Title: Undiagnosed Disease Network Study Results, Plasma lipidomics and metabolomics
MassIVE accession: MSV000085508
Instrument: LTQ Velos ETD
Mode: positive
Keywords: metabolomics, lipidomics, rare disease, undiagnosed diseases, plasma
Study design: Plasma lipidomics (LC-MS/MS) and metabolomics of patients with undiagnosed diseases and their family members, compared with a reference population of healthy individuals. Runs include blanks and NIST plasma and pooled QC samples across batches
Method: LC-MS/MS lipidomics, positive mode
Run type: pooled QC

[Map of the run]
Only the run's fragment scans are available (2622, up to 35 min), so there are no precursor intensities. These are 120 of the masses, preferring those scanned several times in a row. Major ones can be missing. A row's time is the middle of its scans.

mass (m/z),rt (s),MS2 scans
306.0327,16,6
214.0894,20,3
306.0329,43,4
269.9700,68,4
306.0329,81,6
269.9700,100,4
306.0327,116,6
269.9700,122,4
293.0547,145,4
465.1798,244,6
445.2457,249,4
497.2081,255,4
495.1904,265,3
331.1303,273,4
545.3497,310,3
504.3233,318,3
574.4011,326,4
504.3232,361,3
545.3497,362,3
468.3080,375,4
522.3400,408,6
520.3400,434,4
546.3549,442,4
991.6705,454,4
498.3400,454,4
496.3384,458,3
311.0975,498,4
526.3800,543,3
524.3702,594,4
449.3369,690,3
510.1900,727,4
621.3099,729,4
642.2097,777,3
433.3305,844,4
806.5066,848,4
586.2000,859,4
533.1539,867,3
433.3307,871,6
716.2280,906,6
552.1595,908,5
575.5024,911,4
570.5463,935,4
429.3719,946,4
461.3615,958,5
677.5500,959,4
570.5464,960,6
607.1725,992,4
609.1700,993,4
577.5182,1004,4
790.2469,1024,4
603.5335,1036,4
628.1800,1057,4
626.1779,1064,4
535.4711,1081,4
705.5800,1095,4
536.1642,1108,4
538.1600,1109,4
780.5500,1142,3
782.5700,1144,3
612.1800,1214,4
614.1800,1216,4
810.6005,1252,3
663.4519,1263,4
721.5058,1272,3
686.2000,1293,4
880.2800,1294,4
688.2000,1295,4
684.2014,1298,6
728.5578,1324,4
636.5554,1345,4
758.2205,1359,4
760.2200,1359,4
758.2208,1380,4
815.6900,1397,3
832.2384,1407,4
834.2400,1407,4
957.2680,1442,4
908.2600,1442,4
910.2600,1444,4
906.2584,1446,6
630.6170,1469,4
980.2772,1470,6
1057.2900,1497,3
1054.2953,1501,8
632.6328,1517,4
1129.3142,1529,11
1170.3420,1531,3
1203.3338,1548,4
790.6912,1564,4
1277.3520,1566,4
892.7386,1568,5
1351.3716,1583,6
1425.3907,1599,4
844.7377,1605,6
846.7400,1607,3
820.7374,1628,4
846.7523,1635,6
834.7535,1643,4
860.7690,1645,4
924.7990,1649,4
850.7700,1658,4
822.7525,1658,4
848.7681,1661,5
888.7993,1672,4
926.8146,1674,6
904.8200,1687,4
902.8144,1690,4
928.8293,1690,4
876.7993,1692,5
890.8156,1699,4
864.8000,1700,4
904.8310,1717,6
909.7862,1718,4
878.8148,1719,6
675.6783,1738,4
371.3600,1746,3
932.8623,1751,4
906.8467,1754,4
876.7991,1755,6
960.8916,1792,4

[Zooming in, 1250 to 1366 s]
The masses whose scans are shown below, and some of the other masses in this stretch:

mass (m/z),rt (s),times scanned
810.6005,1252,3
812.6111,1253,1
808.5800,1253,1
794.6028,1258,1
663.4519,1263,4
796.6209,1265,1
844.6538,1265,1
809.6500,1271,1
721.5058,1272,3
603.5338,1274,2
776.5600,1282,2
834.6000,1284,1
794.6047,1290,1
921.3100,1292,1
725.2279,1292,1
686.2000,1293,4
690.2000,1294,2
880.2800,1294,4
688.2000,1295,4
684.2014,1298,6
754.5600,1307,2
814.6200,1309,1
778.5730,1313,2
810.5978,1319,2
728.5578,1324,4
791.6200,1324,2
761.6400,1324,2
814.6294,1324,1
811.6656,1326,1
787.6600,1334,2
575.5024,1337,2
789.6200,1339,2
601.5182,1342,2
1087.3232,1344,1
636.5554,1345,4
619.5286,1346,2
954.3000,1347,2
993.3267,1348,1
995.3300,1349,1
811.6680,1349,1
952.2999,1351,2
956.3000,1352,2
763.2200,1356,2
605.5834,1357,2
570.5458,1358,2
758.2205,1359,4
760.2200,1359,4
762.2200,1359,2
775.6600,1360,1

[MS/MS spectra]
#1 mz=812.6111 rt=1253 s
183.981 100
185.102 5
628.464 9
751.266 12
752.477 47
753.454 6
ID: Tentative composition C46H87NO8P+. This scan alone may not settle the call.

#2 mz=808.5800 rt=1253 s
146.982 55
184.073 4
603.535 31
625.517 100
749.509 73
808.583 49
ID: Tentative composition C44H84NNaO8P+. Estimated probability 0.64. Likely class: Glycerophospholipids.
Peak assignments:
  146.982 C2H5NaO4P+
  603.535 C39H71O4+
  749.509 C41H75NaO8P+ loss of C3H9N
  808.583 C44H84NNaO8P+ precursor

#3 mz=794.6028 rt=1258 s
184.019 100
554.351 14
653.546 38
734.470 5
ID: Tentative composition C46H85NO7P+. This scan alone may not settle the call. Much of the strong signal is not assigned to this ion.

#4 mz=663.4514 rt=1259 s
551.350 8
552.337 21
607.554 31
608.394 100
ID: The ion is C42H64O4P+. This scan alone may not settle the call.

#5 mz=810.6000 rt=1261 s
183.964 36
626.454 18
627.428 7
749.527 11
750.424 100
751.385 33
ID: Tentative composition C46H85NO8P+. Much of the strong signal is not assigned to this ion.

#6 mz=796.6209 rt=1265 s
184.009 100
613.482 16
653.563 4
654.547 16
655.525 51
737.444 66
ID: Tentative composition C46H87NO7P+. This scan alone may not settle the call.

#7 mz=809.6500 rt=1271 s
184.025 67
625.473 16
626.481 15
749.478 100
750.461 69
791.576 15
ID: Tentative composition C47H90N2O6P+. This scan alone may not settle the call. Much of the strong signal is not assigned to this ion.

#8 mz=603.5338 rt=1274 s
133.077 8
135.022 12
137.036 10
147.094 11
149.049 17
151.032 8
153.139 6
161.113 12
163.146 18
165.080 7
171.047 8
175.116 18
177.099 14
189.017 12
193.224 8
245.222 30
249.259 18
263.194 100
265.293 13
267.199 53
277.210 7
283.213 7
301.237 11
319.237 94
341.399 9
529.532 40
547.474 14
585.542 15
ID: Tentative composition C39H71O4+. Much of the strong signal is not assigned to this ion.

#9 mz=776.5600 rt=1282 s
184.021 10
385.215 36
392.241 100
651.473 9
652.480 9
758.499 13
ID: The ion is C45H79NO7P+. This scan alone may not settle the call.

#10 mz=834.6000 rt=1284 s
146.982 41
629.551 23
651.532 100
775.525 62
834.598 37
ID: Tentative composition C46H86NNaO8P+. Estimated probability 0.59. Likely class: Glycerophospholipids.
Peak assignments:
  146.982 C2H5NaO4P+
  629.551 C41H73O4+
  775.525 C43H77NaO8P+ loss of C3H9N
  834.598 C46H86NNaO8P+ precursor

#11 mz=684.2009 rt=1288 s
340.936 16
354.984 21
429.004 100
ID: Reads as siloxane background ion. This scan alone may not settle the call. Estimated probability 0.93.

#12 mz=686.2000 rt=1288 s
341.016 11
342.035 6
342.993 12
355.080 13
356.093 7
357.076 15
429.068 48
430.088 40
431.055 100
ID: Reads as siloxane background ion. This scan alone may not settle the call. Estimated probability 0.93.

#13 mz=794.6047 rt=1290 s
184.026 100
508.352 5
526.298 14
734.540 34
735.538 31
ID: Tentative composition C46H85NO7P+. This scan alone may not settle the call. Much of the strong signal is not assigned to this ion.

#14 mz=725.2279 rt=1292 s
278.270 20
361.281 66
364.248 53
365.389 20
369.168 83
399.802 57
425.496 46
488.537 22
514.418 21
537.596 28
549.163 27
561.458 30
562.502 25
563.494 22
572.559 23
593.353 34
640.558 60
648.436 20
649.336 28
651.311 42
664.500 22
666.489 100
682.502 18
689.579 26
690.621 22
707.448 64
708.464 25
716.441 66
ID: Tentative composition C33H41O18+. Much of the strong signal is not assigned to this ion.

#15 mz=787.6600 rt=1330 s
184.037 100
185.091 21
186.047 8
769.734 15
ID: A weak lead: SM 40:2;O2, C45H89N2O6P, [M+H]+. What was isolated is the M+2 isotope of that ion. Estimated probability 0.51.

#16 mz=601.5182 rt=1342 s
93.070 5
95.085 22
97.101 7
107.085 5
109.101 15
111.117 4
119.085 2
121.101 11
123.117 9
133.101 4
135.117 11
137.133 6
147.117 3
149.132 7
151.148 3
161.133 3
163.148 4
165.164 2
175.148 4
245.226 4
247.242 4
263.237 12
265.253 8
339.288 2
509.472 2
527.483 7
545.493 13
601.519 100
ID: Tentative composition C39H69O4+. Estimated probability 0.85.
Peak assignments:
  93.070 C7H9+
  95.085 C7H11+
  97.101 C7H13+
  107.085 C8H11+
  109.101 C8H13+
  111.117 C8H15+
  119.085 C9H11+
  121.101 C9H13+
  123.117 C9H15+
  133.101 C10H13+
  135.117 C10H15+
  137.133 C10H17+
  147.117 C11H15+
  149.132 C11H17+
  151.148 C11H19+
  161.133 C12H17+
  163.148 C12H19+
  165.164 C12H21+
  175.148 C13H19+
  245.226 C18H29+
  247.242 C18H31+
  263.237 C18H31O+
  265.253 C18H33O+
  339.288 C21H39O3+
  509.472 C36H61O+ loss of C3H8O3
  527.483 C36H63O2+ loss of C3H6O2
  545.493 C36H65O3+ loss of C3H4O
  601.519 C39H69O4+ precursor

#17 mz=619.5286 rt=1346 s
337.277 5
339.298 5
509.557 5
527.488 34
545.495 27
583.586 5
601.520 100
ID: Tentative composition C39H71O5+.
Peak assignments:
  545.495 C36H65O3+ loss of C3H6O2
  601.520 C39H69O4+ loss of H2O

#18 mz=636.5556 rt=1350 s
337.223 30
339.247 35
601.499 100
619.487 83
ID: Tentative composition C39H74NO5+. Much of the strong signal is not assigned to this ion.

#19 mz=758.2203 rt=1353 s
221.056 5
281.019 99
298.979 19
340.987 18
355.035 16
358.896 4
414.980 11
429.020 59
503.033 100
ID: Reads as siloxane background ion. This scan alone may not settle the call. Estimated probability 0.93.

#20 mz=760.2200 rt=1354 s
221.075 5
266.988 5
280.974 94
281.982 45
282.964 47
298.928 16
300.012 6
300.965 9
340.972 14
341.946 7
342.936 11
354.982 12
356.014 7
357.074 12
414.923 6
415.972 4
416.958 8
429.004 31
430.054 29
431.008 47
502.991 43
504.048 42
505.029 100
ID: Reads as siloxane background ion. This scan alone may not settle the call. Estimated probability 0.93.

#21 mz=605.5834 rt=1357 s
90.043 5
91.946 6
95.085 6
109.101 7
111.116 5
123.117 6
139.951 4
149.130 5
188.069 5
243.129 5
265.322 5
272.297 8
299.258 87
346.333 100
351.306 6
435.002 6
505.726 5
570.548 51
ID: Losses from the precursor: H2O + NH3 to 570.548. Low-mass fragments fit 123.117 C9H15+, 109.101 C8H13+, 95.085 C7H11+.

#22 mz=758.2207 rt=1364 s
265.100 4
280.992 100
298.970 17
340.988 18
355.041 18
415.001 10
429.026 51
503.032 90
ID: Reads as siloxane background ion. This scan alone may not settle the call. Estimated probability 0.93.

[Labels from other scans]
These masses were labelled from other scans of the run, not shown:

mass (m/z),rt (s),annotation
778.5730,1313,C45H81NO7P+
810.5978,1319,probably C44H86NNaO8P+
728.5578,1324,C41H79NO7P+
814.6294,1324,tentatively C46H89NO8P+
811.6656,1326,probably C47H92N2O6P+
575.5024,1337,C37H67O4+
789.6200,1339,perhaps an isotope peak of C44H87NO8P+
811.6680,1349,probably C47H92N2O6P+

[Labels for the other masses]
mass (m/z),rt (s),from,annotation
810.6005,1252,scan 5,tentatively C46H85NO8P+ (the spectrum may be mixed)
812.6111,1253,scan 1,tentatively C46H87NO8P+
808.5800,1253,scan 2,tentatively C44H84NNaO8P+
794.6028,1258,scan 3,tentatively C46H85NO7P+ (the spectrum may be mixed)
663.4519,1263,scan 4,probably C42H64O4P+
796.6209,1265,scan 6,tentatively C46H87NO7P+
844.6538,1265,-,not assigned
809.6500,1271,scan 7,tentatively C47H90N2O6P+ (the spectrum may be mixed)
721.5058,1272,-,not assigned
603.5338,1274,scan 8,tentatively C39H71O4+ (the spectrum may be mixed)
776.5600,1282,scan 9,probably C45H79NO7P+
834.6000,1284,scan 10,tentatively C46H86NNaO8P+
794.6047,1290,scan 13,tentatively C46H85NO7P+ (the spectrum may be mixed)
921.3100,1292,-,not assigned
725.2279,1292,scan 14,tentatively C33H41O18+ (the spectrum may be mixed)
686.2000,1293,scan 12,probably a siloxane background ion
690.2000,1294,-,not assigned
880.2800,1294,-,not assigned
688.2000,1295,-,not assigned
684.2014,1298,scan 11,probably a siloxane background ion
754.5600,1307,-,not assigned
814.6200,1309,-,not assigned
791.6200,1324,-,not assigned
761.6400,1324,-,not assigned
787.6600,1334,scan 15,perhaps an isotope peak of C45H90N2O6P+
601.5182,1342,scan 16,tentatively C39H69O4+
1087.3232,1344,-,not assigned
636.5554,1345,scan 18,tentatively C39H74NO5+ (the spectrum may be mixed)
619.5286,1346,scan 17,tentatively C39H71O5+
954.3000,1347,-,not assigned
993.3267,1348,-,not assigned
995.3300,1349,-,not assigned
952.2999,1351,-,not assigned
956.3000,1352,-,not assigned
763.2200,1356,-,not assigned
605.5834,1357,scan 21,not assigned
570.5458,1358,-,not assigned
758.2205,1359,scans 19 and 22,probably a siloxane background ion
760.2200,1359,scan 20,probably a siloxane background ion
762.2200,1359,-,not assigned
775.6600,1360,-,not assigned